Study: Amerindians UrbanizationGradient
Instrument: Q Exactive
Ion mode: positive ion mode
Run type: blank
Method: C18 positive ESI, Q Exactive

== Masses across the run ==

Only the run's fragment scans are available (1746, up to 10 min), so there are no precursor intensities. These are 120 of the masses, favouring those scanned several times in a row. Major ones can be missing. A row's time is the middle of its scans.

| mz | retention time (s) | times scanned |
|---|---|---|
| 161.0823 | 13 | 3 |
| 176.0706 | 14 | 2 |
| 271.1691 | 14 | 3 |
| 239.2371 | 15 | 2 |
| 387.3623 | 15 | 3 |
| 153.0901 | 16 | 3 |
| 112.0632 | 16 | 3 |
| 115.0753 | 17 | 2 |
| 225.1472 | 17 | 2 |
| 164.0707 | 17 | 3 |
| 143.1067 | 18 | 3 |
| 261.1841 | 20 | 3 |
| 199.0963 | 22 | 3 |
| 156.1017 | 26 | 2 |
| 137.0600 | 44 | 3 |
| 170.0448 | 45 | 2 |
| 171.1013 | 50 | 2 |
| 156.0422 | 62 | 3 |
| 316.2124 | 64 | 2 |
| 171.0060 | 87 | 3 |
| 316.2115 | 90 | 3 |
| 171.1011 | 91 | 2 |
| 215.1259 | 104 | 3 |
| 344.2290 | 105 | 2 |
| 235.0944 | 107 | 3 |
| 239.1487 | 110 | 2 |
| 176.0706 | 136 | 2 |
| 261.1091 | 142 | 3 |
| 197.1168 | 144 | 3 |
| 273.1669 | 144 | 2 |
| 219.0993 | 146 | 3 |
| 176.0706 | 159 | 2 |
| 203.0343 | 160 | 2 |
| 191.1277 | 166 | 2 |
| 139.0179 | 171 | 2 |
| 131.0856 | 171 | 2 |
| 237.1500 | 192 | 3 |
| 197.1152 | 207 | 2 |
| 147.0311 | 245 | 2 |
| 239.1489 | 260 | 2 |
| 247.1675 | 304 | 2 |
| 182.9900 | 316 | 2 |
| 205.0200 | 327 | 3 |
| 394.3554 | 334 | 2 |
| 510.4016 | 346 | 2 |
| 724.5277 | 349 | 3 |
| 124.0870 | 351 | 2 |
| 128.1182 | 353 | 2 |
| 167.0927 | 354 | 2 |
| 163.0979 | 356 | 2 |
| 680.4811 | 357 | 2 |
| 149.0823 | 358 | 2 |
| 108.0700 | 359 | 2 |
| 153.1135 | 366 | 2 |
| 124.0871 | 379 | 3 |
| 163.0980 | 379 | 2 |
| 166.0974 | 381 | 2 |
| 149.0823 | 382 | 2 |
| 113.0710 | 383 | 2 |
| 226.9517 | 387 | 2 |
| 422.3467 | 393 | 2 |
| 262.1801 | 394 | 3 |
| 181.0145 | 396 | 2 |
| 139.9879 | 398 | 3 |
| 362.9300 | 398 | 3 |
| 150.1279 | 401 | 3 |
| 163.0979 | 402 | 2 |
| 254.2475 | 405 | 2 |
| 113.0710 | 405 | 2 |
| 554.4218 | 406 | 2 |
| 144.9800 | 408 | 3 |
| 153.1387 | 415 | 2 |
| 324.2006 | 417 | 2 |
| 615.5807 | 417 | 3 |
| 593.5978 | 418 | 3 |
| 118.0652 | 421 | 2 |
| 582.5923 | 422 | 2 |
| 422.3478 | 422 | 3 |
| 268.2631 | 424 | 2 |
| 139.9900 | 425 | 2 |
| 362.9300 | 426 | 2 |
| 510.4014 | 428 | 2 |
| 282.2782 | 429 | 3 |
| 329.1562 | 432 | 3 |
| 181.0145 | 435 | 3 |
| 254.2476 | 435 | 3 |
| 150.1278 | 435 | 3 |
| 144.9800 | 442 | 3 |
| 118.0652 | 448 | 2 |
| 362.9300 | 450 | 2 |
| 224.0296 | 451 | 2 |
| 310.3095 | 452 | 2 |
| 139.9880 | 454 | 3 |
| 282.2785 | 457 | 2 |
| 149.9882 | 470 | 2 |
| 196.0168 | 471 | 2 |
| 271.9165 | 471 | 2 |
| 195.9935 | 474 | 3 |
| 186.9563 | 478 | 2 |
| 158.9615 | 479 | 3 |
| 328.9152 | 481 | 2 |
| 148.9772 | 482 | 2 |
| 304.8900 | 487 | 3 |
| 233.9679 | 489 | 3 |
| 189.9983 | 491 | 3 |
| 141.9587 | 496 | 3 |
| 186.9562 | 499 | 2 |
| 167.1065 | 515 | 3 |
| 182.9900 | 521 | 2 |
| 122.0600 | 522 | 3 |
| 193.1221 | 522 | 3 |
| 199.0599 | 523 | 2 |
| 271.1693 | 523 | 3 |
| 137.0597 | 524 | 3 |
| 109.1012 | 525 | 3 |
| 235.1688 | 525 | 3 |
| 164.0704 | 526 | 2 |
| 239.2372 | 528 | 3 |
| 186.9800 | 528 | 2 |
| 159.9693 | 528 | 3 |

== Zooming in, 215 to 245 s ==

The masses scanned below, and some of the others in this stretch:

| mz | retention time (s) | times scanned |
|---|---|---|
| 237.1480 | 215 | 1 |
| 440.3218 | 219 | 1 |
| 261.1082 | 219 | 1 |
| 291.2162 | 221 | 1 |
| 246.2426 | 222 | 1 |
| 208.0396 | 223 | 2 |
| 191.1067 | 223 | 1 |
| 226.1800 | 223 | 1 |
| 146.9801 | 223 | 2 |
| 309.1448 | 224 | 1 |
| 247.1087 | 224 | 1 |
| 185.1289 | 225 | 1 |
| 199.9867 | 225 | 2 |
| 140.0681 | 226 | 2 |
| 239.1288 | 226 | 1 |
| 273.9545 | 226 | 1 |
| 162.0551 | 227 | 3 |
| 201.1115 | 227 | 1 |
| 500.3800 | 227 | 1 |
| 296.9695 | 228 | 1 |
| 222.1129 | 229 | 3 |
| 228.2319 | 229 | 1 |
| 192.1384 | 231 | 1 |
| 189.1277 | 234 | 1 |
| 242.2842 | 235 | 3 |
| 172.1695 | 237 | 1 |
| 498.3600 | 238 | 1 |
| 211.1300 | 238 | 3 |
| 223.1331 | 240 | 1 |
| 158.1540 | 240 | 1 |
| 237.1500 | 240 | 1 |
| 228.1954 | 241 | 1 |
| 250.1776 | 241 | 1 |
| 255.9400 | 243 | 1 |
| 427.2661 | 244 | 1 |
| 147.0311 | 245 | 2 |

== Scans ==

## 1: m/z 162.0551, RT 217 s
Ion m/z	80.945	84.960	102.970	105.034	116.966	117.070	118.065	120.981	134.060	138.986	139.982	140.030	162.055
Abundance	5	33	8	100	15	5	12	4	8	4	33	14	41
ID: Ion formula probably C9H8NO2+.
Fragment ions: 105.034: C7H5O+ (C2H3NO lost); 118.065: C8H8N+ (CO2 lost); 134.060: C8H8NO+ (CO lost); 162.055: C9H8NO2+ (precursor)

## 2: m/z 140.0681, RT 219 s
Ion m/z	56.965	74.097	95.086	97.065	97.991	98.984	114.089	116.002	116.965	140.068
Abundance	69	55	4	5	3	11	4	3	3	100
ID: No formula scored well. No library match.

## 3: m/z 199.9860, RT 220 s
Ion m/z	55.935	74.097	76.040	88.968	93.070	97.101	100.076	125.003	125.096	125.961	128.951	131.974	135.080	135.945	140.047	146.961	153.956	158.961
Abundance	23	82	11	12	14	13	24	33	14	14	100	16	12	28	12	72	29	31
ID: Likely inorganic or metal-containing ion.

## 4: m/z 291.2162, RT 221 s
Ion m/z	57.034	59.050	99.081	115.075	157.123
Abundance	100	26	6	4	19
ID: [M+H]+ of C15H30O5; a weak lead is C=CCOCC(C)OCC(C)OCC(C)OCC(C)O or something close to it.
Fragment ions: 57.034: C3H5O+; 59.050: C3H7O+; 99.081: C6H11O+; 115.075: C6H11O2+; 157.123: C9H17O2+
Possible structures for C15H30O5 [M+H]+ (probability): C=CCOCC(C)OCC(C)OCC(C)OCC(C)O: 40%; 2-[2-[2-(2-prop-2-enoxypropoxy)propoxy]propoxy]propan-1-ol, C=CCOC(C)COC(C)COC(C)COC(C)CO: 18%; none of these: 42%

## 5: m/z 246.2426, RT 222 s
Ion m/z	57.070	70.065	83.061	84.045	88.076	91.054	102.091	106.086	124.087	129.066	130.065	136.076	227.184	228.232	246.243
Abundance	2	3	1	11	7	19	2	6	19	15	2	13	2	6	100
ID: Composition C14H32NO2+; not identified further.

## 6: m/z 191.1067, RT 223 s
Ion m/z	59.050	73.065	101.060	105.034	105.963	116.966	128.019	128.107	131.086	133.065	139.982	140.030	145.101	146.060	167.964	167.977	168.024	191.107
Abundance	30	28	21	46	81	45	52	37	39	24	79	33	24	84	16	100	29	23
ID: Ion formula probably C12H15O2+. Some main peaks are unassigned, so the spectrum may be mixed.

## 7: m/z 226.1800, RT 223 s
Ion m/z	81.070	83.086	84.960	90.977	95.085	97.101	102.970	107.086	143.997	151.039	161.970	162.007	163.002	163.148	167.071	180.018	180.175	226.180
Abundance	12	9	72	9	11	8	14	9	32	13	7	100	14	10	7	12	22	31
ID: Ion formula probably C13H24NO2+. Some main peaks are unassigned, so the spectrum may be mixed.

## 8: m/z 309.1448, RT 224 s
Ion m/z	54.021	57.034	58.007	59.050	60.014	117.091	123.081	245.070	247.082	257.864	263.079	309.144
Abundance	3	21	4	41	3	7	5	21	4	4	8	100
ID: Ion formula probably C15H21N2O5+. The call may need more than this one scan.
Fragment ions: 57.034: C3H5O+; 59.050: C3H7O+; 117.091: C6H13O2+; 123.081: C8H11O+; 263.079: C13H13NO5+•; 309.144: C15H21N2O5+ (precursor)

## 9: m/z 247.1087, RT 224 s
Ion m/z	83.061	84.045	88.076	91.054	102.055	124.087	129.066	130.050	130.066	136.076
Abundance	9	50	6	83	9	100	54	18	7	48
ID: Likely Antineoplaston A10, O=C1CCC(NC(=O)Cc2ccccc2)C(=O)N1 (C13H14N2O3, [M+H]+). Class: Carboxylic acids and derivatives.
Fragment ions: 83.061: C4H7N2+; 84.045: C4H6NO+; 88.076: C4H10NO+; 91.054: C7H7+ benzyl/tropylium; 102.055: C4H8NO2+; 129.066: C5H9N2O2+; 130.050: C5H8NO3+; 130.066: C9H8N+; 136.076: C8H10NO+
Possible structures (probability): Antineoplaston A10, O=C1CCC(NC(=O)Cc2ccccc2)C(=O)N1 as [M+H]+: 78%; Phenylacetylglutamine, NC(=O)CCC(NC(=O)Cc1ccccc1)C(=O)O as [M+H-H2O]+: 14%; none of these: 8%

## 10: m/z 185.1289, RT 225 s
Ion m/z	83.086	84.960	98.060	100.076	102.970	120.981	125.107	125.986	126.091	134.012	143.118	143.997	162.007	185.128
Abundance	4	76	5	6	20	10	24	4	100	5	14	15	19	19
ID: Ion C9H17N2O2+, likely [M+H]+ of C9H16N2O2; structure open.

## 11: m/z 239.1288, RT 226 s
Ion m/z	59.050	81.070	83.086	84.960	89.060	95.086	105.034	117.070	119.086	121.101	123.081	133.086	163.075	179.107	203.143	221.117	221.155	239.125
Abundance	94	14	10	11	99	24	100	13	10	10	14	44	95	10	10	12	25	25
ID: Ion C13H19O4+, likely [M+H]+ of C13H18O4; structure open. Class: Benzene and substituted derivatives.
Fragment ions: 59.050: C3H7O+; 81.070: C6H9+; 83.086: C6H11+; 89.060: C4H9O2+; 95.086: C7H11+; 105.034: C7H5O+; 117.070: C9H9+; 119.086: C9H11+; 121.101: C9H13+; 123.081: C8H11O+; 133.086: C6H13O3+; 163.075: C10H11O2+ (C3H8O2 lost); 179.107: C11H15O2+ (C2H4O2 lost); 221.117: C13H17O3+ (H2O lost)

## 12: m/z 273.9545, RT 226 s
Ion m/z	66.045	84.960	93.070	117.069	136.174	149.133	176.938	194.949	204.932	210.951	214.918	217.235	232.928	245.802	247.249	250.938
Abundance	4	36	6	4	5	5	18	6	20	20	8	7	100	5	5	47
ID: Likely inorganic or metal-containing ion.

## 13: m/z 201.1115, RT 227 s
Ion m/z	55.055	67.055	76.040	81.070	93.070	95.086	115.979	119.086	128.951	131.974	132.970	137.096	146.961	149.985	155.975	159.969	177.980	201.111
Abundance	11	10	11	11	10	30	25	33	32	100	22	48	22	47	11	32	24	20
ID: Composition C10H17O4+; not identified further. Another ion of the same compound would help confirm this. Some main peaks are unassigned, so the spectrum may be mixed.

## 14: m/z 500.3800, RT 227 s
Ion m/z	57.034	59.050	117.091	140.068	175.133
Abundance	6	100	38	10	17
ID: Likely PPG (8), CC(O)COC(C)COC(C)COC(C)COC(C)COC(C)COC(C)COC(C)CO (C24H50O9, [M+NH4]+). Class: Organooxygen compounds.
Fragment ions: 57.034: C3H5O+; 59.050: C3H7O+; 117.091: C6H13O2+; 175.133: C9H19O3+
Possible structures for C24H50O9 [M+NH4]+ (probability): PPG (8), CC(O)COC(C)COC(C)COC(C)COC(C)COC(C)COC(C)COC(C)CO: 72%; CC(O)COC(C)COC(C)COC(C)COCC(C)OCC(C)OCC(C)OCC(C)O: 6%; none of these: 22%

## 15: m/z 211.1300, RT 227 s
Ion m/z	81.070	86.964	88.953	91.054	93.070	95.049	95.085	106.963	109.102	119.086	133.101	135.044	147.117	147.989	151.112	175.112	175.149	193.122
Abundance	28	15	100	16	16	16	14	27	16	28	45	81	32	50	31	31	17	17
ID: No formula scored well. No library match.

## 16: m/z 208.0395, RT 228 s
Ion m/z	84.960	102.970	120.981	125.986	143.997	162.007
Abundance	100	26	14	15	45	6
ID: Probably not a sample metabolite as such: calcium adduct ion, CaC7H10N3O2+.

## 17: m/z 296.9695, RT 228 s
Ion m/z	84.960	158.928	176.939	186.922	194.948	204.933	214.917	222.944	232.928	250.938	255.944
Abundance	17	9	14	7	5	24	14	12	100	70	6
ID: Likely inorganic or metal-containing ion.

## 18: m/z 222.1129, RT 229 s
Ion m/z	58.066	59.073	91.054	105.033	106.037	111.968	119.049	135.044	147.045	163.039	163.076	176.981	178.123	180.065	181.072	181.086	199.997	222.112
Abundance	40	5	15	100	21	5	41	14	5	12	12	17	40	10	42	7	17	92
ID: Composition C12H16NO3+; not identified further. This scan alone may not settle the call.
Fragment ions: 58.066: C3H8N+; 91.054: C7H7+; 105.033: C7H5O+; 119.049: C8H7O+; 135.044: C8H7O2+ (C4H9NO lost); 147.045: C9H7O2+ (C3H9NO lost); 163.039: C9H7O3+ (C3H9N lost); 163.076: C10H11O2+ (C2H5NO lost); 178.123: C11H16NO+ (CO2 lost); 180.065: C9H10NO3+ (C3H6 lost); 181.086: C10H13O3+ (C2H3N lost); 222.112: C12H16NO3+ (precursor)

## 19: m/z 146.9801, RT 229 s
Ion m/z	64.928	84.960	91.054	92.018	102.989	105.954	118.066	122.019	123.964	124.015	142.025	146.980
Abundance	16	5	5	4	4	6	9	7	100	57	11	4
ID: No formula scored well. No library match.

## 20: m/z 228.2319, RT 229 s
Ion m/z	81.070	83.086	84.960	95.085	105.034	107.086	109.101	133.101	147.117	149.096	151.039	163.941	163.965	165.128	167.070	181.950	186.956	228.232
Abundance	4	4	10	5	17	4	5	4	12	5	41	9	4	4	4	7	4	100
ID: Composition C14H30NO+; not identified further. This scan alone may not settle the call.

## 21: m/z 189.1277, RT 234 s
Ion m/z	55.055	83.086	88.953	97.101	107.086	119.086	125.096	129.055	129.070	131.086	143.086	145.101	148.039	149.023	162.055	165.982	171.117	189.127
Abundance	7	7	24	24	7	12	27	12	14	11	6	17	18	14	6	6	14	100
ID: Composition C13H17O+; not identified further.
Fragment ions: 55.055: C4H7+; 83.086: C6H11+; 97.101: C7H13+ (C6H4O lost); 107.086: C8H11+ (C5H6O lost); 119.086: C9H11+ (C4H6O lost); 125.096: C8H13O+ (C5H4 lost); 129.070: C10H9+ (C3H8O lost); 131.086: C10H11+ (C3H6O lost); 143.086: C11H11+ (C2H6O lost); 145.101: C11H13+ (C2H4O lost); 171.117: C13H15+ (H2O lost); 189.127: C13H17O+ (precursor)

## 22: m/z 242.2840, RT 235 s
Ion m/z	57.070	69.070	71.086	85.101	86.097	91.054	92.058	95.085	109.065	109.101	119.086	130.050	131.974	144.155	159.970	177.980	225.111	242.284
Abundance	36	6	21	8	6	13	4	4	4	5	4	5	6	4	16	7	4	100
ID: Composition C16H36N+; not identified further. Class: Organonitrogen compounds.
Fragment ions: 57.070: C4H9+; 69.070: C5H9+; 71.086: C5H11+; 85.101: C6H13+; 86.097: C5H12N+; 242.284: C16H36N+ (precursor)

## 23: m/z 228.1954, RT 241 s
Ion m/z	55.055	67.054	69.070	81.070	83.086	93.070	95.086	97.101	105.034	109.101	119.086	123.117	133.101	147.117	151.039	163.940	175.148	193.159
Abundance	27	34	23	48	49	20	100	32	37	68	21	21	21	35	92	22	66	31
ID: Composition C13H26NO2+; not identified further. Class: Fatty Acyls.
Fragment ions: 55.055: C4H7+; 67.054: C5H7+; 69.070: C5H9+; 81.070: C6H9+; 83.086: C6H11+; 93.070: C7H9+; 95.086: C7H11+; 97.101: C7H13+; 109.101: C8H13+; 119.086: C9H11+; 123.117: C9H15+; 133.101: C10H13+; 147.117: C11H15+; 175.148: C13H19+ (2 H2O + NH3 lost); 193.159: C13H21O+ (H2O + NH3 lost)

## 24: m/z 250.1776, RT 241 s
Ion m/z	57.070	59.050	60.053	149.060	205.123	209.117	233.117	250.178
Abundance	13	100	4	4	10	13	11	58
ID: Composition C13H25NNaO2+; not identified further. Another ion of the same compound would help confirm this.
Fragment ions: 57.070: C4H9+; 59.050: C3H7O+; 250.178: C13H25NNaO2+ (precursor)

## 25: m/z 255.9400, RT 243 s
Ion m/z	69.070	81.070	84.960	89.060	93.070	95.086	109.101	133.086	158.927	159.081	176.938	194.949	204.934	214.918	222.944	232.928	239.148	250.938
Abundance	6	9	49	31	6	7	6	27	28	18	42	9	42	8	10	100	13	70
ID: Likely inorganic or metal-containing ion.

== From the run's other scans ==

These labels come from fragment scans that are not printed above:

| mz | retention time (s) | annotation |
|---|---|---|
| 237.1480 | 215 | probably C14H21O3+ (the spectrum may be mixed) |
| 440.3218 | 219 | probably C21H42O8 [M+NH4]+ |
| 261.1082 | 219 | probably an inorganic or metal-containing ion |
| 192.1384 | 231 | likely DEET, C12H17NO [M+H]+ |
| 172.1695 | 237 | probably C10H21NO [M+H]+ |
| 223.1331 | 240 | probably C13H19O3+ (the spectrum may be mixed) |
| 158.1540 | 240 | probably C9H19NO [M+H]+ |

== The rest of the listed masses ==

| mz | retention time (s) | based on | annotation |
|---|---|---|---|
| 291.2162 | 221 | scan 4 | tentatively C=CCOCC(C)OCC(C)OCC(C)OCC(C)O or an isomer, C15H30O5 [M+H]+, usually a lab contaminant |
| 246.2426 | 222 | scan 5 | probably C14H32NO2+ |
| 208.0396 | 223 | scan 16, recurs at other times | probably a calcium adduct ion (perhaps background, or a peak's tail) |
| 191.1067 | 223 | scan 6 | tentatively C12H15O2+ (the spectrum may be mixed) |
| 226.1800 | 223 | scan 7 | tentatively C13H24NO2+ (the spectrum may be mixed) |
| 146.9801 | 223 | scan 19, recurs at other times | unlabelled (perhaps background, or a peak's tail) |
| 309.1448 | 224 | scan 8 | tentatively C15H21N2O5+ |
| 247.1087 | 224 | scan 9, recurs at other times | likely Antineoplaston A10, C13H14N2O3 [M+H]+ (perhaps background, or a peak's tail) |
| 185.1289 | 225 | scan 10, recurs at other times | probably C9H16N2O2 [M+H]+ (perhaps background, or a peak's tail) |
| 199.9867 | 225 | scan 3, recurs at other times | probably an inorganic or metal-containing ion (perhaps background, or a peak's tail) |
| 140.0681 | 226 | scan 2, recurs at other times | unlabelled (perhaps background, or a peak's tail) |
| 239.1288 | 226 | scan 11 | probably C13H18O4 [M+H]+ |
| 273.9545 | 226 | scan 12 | probably an inorganic or metal-containing ion |
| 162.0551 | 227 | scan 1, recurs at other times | tentatively C9H8NO2+ (perhaps background, or a peak's tail) |
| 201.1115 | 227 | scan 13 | probably C10H17O4+ (the spectrum may be mixed) |
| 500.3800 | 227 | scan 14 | likely PPG (8), C24H50O9 [M+NH4]+, usually a lab contaminant |
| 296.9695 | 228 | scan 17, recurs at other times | probably an inorganic or metal-containing ion (perhaps background, or a peak's tail) |
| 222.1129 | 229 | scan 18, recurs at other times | probably C12H16NO3+ (perhaps background, or a peak's tail) |
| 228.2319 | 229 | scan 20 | probably C14H30NO+ |
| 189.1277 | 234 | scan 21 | C13H17O+ |
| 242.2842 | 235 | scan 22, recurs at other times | C16H36N+ (perhaps background, or a peak's tail) |
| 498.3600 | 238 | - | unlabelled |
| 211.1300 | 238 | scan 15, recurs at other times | unlabelled (perhaps background, or a peak's tail) |
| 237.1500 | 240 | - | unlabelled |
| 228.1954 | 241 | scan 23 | C13H26NO2+ |
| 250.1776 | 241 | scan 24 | probably C13H25NNaO2+ |
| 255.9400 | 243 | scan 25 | probably an inorganic or metal-containing ion |
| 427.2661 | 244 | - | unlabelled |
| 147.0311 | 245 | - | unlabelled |